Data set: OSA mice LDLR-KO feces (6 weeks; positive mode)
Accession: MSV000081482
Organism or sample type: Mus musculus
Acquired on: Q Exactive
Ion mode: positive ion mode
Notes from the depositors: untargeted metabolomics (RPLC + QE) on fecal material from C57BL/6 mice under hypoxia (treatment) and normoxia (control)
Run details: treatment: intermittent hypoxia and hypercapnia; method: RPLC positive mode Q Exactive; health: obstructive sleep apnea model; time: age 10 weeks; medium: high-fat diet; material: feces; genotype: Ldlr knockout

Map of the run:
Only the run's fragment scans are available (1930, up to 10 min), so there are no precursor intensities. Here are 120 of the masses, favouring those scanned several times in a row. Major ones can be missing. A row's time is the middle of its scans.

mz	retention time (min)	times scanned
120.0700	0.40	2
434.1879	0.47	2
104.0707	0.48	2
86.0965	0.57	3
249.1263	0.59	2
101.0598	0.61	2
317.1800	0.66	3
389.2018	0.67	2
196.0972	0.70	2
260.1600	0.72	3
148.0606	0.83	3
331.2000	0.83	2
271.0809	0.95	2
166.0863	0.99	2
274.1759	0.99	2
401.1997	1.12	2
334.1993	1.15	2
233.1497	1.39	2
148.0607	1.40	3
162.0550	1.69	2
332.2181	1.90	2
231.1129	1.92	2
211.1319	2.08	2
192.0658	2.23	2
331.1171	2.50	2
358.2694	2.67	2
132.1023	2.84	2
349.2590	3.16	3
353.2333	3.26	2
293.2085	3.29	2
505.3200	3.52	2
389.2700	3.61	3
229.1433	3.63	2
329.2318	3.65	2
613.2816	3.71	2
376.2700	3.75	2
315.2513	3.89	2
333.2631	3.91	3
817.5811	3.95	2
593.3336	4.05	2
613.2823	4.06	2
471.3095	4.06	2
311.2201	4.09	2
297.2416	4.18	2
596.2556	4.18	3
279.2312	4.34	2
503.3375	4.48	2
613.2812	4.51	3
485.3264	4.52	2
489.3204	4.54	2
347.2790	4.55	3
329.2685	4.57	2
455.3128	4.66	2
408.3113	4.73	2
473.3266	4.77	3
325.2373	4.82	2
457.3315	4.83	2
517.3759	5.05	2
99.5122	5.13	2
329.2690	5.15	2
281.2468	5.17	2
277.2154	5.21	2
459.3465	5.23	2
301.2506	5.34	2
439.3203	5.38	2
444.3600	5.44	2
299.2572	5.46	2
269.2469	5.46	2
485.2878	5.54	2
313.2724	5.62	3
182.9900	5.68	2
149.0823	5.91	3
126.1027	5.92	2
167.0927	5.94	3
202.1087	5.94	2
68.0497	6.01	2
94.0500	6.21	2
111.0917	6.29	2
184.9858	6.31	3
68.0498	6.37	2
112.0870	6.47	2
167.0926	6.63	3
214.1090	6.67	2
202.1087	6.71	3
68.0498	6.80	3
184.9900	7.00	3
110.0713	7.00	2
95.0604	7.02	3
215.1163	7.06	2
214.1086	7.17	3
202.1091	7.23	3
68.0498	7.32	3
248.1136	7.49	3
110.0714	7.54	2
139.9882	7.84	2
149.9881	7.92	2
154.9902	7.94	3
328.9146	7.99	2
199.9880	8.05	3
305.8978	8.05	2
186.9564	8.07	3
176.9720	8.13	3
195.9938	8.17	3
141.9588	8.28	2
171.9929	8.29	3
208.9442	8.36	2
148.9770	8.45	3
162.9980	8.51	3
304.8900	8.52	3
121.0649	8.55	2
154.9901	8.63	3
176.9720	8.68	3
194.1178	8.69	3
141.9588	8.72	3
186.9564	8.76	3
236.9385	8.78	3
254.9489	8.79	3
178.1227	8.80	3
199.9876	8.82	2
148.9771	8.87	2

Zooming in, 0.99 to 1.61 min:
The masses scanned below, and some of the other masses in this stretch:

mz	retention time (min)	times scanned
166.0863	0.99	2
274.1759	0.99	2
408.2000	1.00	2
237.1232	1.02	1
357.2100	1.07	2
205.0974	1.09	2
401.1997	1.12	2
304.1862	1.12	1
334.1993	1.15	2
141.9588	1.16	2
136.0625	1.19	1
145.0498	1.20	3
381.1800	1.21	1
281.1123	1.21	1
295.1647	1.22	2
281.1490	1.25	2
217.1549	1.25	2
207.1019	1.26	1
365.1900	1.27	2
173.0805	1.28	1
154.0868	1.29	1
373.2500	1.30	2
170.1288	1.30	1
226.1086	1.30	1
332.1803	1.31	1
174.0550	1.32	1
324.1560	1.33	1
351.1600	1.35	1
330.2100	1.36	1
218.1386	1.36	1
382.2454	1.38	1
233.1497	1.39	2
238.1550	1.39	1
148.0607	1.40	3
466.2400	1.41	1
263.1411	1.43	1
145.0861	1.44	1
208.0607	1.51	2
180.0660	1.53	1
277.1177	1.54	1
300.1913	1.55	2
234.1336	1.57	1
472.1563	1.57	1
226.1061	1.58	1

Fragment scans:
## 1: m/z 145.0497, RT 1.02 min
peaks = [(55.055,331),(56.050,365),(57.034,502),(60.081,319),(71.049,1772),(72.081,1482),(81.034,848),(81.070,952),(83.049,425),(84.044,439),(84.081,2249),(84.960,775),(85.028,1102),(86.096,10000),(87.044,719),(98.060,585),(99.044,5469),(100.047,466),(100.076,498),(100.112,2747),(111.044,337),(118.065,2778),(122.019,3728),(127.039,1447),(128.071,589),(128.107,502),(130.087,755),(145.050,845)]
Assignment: Precursor loses H2O to 127.039, CH2O2 to 99.044, C2H4O2 to 85.028, C2H2O3 to 71.049. Low-mass fragments fit 87.044 C4H7O2+, 85.028 C4H5O2+, 57.034 C3H5O+.

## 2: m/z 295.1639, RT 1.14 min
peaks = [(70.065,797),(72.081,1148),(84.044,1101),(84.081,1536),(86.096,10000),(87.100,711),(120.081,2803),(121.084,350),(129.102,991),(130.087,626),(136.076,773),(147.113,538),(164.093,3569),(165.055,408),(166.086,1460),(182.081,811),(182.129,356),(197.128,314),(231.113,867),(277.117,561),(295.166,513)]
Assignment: Ion C15H23N2O4+, likely [M+H]+ of C15H22N2O4; structure open. Confidence 0.99. Likely class: Carboxylic acids and derivatives.
Candidates for C15H22N2O4 [M+H]+, with the chance of each: Ile-Tyr, CCC(C)C(N)C(=O)NC(Cc1ccc(O)cc1)C(=O)O, p=27%; H-Leu-Tyr-OH, CC(C)CC(N)C(=O)NC(Cc1ccc(O)cc1)C(=O)O, p=11%; not listed, p=62%
Annotated peaks: m/z 70.065 C4H8N+; m/z 72.081 C4H10N+; m/z 84.044 C4H6NO+; m/z 84.081 C5H10N+; m/z 86.096 C5H12N+; m/z 120.081 C8H10N+; m/z 129.102 C6H13N2O+; m/z 130.087 C6H12NO2+; m/z 136.076 C8H10NO+; m/z 147.113 C6H15N2O2+; m/z 164.093 C6H14NO4+; m/z 165.055 C9H9O3+; m/z 166.086 C9H12NO2+; m/z 182.081 C9H12NO3+; m/z 231.113 C13H15N2O2+; m/z 295.166 C15H23N2O4+ (precursor)

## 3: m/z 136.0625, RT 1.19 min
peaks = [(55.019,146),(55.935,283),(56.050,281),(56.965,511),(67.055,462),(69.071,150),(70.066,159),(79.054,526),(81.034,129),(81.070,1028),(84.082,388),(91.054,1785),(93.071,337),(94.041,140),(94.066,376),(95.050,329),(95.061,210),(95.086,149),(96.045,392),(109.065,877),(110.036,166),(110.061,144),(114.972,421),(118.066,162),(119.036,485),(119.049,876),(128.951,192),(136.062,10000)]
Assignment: Ion formula probably C5H6N5+.

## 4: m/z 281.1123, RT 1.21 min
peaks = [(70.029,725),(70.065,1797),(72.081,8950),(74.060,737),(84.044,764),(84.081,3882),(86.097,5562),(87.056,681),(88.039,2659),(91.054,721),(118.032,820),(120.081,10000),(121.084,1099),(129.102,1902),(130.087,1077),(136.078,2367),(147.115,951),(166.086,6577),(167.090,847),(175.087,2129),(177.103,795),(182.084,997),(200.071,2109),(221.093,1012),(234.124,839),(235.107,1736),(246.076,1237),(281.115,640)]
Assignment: [M+H]+ of C13H16N2O5; probably Asp-Phe, NC(CC(=O)O)C(=O)NC(Cc1ccccc1)C(=O)O or a near isomer. Confidence 0.81. Likely class: Carboxylic acids and derivatives.
Annotated peaks: m/z 70.029 C3H4NO+; m/z 70.065 C4H8N+; m/z 72.081 C4H10N+; m/z 74.060 C3H8NO+; m/z 84.044 C4H6NO+; m/z 84.081 C5H10N+; m/z 86.097 C5H12N+; m/z 87.056 C3H7N2O+; m/z 88.039 C3H6NO2+; m/z 91.054 C7H7+; m/z 120.081 C8H10N+; m/z 129.102 C6H13N2O+; m/z 130.087 C6H12NO2+; m/z 166.086 C9H12NO2+; m/z 175.087 C10H11N2O+; m/z 177.103 C10H13N2O+; m/z 200.071 C12H10NO2+; m/z 221.093 C11H13N2O3+; m/z 235.107 C12H15N2O3+; m/z 246.076 C13H12NO4+; m/z 281.115 C13H17N2O5+ (precursor)

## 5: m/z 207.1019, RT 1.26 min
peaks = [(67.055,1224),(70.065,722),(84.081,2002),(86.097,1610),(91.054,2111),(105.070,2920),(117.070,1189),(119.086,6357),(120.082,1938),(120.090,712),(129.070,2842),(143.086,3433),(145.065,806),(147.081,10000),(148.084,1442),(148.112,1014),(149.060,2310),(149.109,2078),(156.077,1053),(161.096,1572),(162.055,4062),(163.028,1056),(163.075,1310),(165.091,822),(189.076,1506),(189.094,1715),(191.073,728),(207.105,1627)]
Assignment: Precursor loses CH2O2 to 161.096, C2H4O2 to 147.081, CH2O2 + H2O to 143.086. Low-mass fragments fit 143.086 C11H11+, 129.070 C10H9+, 119.086 C9H11+, 117.070 C9H9+, 105.070 C8H9+, 91.054 C7H7+, 86.097 C5H12N+, 84.081 C5H10N+, 70.065 C4H8N+, 67.055 C5H7+. Possible markers: 91.054 (benzyl or tropylium), 86.097 (leucine or isoleucine immonium), 84.081 (lysine or pipecolate immonium).

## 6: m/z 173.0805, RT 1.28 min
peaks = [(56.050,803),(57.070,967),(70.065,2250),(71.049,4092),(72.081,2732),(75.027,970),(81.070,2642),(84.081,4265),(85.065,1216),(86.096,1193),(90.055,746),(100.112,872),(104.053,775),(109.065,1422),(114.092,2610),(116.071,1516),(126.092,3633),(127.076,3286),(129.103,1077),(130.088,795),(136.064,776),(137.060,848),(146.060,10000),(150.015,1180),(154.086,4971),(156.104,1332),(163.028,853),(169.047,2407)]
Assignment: Precursor loses CH2O2 to 127.076, CH2O2 + H2O to 109.065. Low-mass fragments fit 116.071 C5H10NO2+, 81.070 C6H9+, 70.065 C4H8N+, 57.070 C4H9+, 56.050 C3H6N+. Possible markers: 70.065 (proline immonium).

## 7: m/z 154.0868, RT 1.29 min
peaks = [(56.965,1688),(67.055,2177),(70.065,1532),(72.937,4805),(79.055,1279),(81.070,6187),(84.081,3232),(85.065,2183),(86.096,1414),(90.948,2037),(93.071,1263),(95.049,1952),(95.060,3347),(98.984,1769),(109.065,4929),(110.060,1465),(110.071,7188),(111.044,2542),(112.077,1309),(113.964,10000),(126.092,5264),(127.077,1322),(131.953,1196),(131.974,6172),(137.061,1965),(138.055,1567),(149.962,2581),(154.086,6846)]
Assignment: The ion is C8H12NO2+.

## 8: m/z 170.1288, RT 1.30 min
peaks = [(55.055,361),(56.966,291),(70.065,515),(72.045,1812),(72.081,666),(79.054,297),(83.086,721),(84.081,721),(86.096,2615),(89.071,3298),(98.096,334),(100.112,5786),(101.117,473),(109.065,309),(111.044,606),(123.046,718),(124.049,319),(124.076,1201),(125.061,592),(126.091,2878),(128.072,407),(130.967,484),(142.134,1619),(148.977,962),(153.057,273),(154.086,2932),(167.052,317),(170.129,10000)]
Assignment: Ion formula probably C8H16N3O+. The call may need more than this one scan. Confidence 0.69.
Candidates for C8H15N3O [M+H]+, with the chance of each: 2-amino-4-pentyl-1,4-dihydroimidazol-5-one, CCCCCC1N=C(N)NC1=O, p=31%; not listed, p=69%
Annotated peaks: m/z 55.055 C4H7+; m/z 70.065 C4H8N+; m/z 72.045 C3H6NO+; m/z 72.081 C4H10N+; m/z 79.054 C6H7+; m/z 83.086 C6H11+; m/z 84.081 C5H10N+; m/z 86.096 C5H12N+; m/z 89.071 C3H9N2O+; m/z 98.096 C6H12N+; m/z 100.112 C6H14N+; m/z 109.065 C7H9O+; m/z 124.076 C7H10NO+; m/z 126.091 C7H12NO+; m/z 142.134 C7H16N3+; m/z 170.129 C8H16N3O+ (precursor)

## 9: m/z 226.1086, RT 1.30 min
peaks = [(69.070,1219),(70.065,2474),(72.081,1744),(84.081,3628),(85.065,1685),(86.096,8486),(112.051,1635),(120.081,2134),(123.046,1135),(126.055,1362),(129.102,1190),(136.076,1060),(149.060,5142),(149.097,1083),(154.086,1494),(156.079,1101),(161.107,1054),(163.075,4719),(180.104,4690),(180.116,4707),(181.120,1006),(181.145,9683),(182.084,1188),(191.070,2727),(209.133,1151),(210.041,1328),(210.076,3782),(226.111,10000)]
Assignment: Precursor loses CH2O2 to 180.104. Low-mass fragments fit 161.107 C10H13N2+, 120.081 C8H10N+, 86.096 C5H12N+, 84.081 C5H10N+, 72.081 C4H10N+, 70.065 C4H8N+, 69.070 C5H9+. Possible markers: 120.081 (phenylalanine immonium), 86.096 (leucine or isoleucine immonium), 84.081 (lysine or pipecolate immonium).

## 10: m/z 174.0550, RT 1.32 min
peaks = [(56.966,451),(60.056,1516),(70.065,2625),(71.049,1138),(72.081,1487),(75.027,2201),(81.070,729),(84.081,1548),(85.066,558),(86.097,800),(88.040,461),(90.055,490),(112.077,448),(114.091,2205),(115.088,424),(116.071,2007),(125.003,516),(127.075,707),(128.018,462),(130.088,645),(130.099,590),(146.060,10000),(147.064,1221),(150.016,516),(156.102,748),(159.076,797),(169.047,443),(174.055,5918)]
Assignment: Ion C10H8NO2+, likely [M+H]+ of C10H7NO2; structure open.

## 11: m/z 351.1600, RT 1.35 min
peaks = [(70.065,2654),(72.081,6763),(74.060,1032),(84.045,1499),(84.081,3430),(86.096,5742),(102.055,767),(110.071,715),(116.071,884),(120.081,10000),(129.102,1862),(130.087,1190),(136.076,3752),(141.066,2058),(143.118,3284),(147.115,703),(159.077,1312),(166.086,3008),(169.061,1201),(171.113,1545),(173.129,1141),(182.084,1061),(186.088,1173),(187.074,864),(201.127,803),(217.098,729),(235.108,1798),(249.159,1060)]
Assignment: Ranked ion formulas (unconfirmed): C14H27N2O6S+ 0.13. Low-mass fragments fit 120.081 C8H10N+, 116.071 C5H10NO2+, 102.055 C4H8NO2+, 86.096 C5H12N+, 84.081 C5H10N+, 84.045 C4H6NO+, 74.060 C3H8NO+, 72.081 C4H10N+, 70.065 C4H8N+. Possible markers: 120.081 (phenylalanine immonium), 86.096 (leucine or isoleucine immonium), 84.081 (lysine or pipecolate immonium).

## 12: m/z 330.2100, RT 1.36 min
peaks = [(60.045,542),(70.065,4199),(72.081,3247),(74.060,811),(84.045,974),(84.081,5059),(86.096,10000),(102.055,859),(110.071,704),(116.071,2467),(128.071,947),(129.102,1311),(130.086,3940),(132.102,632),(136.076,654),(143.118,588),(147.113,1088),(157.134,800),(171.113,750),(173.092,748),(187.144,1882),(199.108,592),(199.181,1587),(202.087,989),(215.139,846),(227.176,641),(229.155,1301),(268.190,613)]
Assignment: Ranked ion formulas (unconfirmed): C17H32NO3S+ 0.31. Low-mass fragments fit 116.071 C5H10NO2+, 102.055 C4H8NO2+, 86.096 C5H12N+, 84.081 C5H10N+, 84.045 C4H6NO+, 74.060 C3H8NO+, 72.081 C4H10N+, 70.065 C4H8N+, 60.045 C2H6NO+. Possible markers: 86.096 (leucine or isoleucine immonium), 84.081 (lysine or pipecolate immonium), 70.065 (proline immonium).

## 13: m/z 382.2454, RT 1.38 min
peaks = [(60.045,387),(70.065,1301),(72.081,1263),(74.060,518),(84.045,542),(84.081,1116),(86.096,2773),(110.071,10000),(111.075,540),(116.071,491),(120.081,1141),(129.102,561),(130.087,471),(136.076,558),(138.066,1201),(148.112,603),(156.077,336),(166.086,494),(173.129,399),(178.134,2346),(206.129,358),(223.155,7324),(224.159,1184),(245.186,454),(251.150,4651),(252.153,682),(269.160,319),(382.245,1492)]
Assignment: [M+H]+ of C18H31N5O4; a weak lead is CCC(C)C(NC(=O)C(Cc1cnc[nH]1)NC(=O)C(N)CC(C)C)C(=O)O or something close to it. Confidence 0.52. Likely class: Polypeptides.
Annotated peaks: m/z 70.065 C4H8N+; m/z 72.081 C4H10N+; m/z 74.060 C3H8NO+; m/z 84.045 C4H6NO+; m/z 84.081 C5H10N+; m/z 86.096 C5H12N+; m/z 110.071 C5H8N3+; m/z 116.071 C5H10NO2+; m/z 120.081 C8H10N+; m/z 129.102 C6H13N2O+; m/z 130.087 C6H12NO2+; m/z 136.076 C8H10NO+; m/z 138.066 C6H8N3O+; m/z 148.112 C10H14N+; m/z 166.086 C9H12NO2+; m/z 178.134 C10H16N3+; m/z 223.155 C11H19N4O+; m/z 245.186 C12H25N2O3+; m/z 251.150 C12H19N4O2+; m/z 382.245 C18H32N5O4+ (precursor)

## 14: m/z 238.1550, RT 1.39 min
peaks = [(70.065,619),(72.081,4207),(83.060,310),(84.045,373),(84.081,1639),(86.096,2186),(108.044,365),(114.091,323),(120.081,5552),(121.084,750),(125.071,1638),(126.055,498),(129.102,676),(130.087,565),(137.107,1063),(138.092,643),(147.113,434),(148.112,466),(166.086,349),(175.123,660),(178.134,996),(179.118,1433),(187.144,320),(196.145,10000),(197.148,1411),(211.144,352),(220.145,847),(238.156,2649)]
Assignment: Ion C12H20N3O2+, likely [M+H]+ of C12H19N3O2; structure open. Confidence 0.77.
Annotated peaks: m/z 70.065 C4H8N+; m/z 72.081 C4H10N+; m/z 84.081 C5H10N+; m/z 86.096 C5H12N+; m/z 120.081 C8H10N+; m/z 125.071 C6H9N2O+; m/z 126.055 C6H8NO2+; m/z 129.102 C6H13N2O+; m/z 130.087 C6H12NO2+; m/z 137.107 C8H13N2+; m/z 138.092 C8H12NO+; m/z 147.113 C6H15N2O2+; m/z 148.112 C10H14N+; m/z 175.123 C11H15N2+; m/z 178.134 C10H16N3+; m/z 179.118 C10H15N2O+; m/z 196.145 C10H18N3O+; m/z 220.145 C12H18N3O+; m/z 238.156 C12H20N3O2+ (precursor)

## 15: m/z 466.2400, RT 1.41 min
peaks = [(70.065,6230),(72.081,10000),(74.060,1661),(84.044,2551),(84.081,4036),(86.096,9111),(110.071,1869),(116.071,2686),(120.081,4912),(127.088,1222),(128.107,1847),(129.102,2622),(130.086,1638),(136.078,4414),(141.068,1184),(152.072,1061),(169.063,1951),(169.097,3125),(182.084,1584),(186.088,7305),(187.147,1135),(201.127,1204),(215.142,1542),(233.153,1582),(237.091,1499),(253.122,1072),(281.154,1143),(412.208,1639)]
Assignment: Precursor loses 3 H2O to 412.208. Low-mass fragments fit 120.081 C8H10N+, 116.071 C5H10NO2+, 86.096 C5H12N+, 84.081 C5H10N+, 84.044 C4H6NO+, 74.060 C3H8NO+, 72.081 C4H10N+, 70.065 C4H8N+. Possible markers: 120.081 (phenylalanine immonium), 86.096 (leucine or isoleucine immonium), 84.081 (lysine or pipecolate immonium).

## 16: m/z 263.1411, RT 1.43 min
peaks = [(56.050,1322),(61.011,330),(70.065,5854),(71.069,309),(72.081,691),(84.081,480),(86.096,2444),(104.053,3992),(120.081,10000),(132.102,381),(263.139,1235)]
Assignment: [M+H]+ of C14H18N2O3; a weak lead is Prolylyphenylalanine, O=C(O)C(Cc1ccccc1)NC(=O)C1CCCN1 or something close to it. Confidence 0.69. Likely class: Carboxylic acids and derivatives.
Annotated peaks: m/z 56.050 C3H6N+; m/z 70.065 C4H8N+; m/z 72.081 C4H10N+; m/z 84.081 C5H10N+; m/z 86.096 C5H12N+; m/z 120.081 C8H10N+; m/z 263.139 C14H19N2O3+ (precursor)

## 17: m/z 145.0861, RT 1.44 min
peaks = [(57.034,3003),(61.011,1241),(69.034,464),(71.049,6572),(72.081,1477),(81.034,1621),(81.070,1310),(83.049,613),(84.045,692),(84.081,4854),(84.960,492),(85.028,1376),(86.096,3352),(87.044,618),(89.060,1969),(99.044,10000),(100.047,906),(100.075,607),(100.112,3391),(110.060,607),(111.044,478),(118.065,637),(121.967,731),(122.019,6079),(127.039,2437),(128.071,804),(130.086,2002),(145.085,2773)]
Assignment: Precursor loses C2H6O to 99.044, CH2O2 + H2O to 81.070. Low-mass fragments fit 89.060 C4H9O2+, 87.044 C4H7O2+, 85.028 C4H5O2+, 84.081 C5H10N+, 84.045 C4H6NO+, 81.070 C6H9+, 72.081 C4H10N+, 57.034 C3H5O+. Possible markers: 89.060 (polyethylene glycol unit), 84.081 (lysine or pipecolate immonium).

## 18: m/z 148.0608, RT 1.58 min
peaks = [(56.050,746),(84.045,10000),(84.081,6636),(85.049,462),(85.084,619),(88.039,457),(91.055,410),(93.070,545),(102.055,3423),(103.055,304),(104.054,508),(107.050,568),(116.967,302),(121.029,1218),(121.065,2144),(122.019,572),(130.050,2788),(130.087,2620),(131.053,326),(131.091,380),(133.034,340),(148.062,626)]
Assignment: C5H9NO4, seen as [M+H]+; assigned to glutamic acid, NC(CCC(=O)O)C(=O)O. Confidence 0.96. Likely class: Carboxylic acids and derivatives.
Candidates for C5H9NO4 [M+H]+, with the chance of each: glutamic acid, NC(CCC(=O)O)C(=O)O, p=96%; not listed, p=4%
Annotated peaks: m/z 56.050 C3H6N+; m/z 84.045 C4H6NO+; m/z 88.039 C3H6NO2+; m/z 102.055 C4H8NO2+; m/z 130.050 C5H8NO3+; m/z 148.062 C5H10NO4+ (precursor)

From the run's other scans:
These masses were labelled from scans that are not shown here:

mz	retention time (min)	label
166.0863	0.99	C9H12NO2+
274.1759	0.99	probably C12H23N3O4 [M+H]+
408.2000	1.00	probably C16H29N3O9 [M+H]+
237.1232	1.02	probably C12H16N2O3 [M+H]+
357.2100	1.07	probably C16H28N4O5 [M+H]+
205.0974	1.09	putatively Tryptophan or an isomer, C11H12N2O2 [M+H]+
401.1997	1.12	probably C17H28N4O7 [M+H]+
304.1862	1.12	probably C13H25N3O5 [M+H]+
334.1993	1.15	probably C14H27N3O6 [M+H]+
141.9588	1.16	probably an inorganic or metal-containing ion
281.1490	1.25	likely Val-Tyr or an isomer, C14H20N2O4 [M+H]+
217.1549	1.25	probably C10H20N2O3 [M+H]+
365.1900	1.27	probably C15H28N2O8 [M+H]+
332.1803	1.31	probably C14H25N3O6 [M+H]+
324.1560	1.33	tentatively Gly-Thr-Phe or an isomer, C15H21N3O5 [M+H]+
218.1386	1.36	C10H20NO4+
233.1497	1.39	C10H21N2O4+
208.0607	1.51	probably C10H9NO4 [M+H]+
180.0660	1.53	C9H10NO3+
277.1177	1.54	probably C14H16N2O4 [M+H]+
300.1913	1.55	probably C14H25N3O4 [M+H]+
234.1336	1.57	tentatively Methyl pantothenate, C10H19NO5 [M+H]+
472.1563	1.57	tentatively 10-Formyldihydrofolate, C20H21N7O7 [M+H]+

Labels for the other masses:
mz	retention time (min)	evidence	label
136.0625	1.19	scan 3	tentatively C5H6N5+
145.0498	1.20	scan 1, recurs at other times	no label (perhaps background, or a peak's tail)
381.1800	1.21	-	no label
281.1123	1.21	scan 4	likely Asp-Phe or an isomer, C13H16N2O5 [M+H]+
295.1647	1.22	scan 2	probably C15H22N2O4 [M+H]+
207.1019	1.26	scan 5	no label
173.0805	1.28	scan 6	no label
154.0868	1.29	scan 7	probably C8H12NO2+
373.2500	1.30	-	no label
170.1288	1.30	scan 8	tentatively C8H16N3O+
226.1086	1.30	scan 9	no label
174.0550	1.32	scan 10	probably C10H7NO2 [M+H]+
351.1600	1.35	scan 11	no label
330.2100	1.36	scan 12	no label
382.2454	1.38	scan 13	tentatively CCC(C)C(NC(=O)C(Cc1cnc[nH]1)NC(=O)C(N)CC(C)C)C(=O)O or an isomer, C18H31N5O4 [M+H]+
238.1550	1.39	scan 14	probably C12H19N3O2 [M+H]+
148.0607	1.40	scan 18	glutamic acid, C5H9NO4 [M+H]+
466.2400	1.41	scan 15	no label
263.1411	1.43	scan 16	tentatively Prolylyphenylalanine or an isomer, C14H18N2O3 [M+H]+
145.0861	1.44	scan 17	no label
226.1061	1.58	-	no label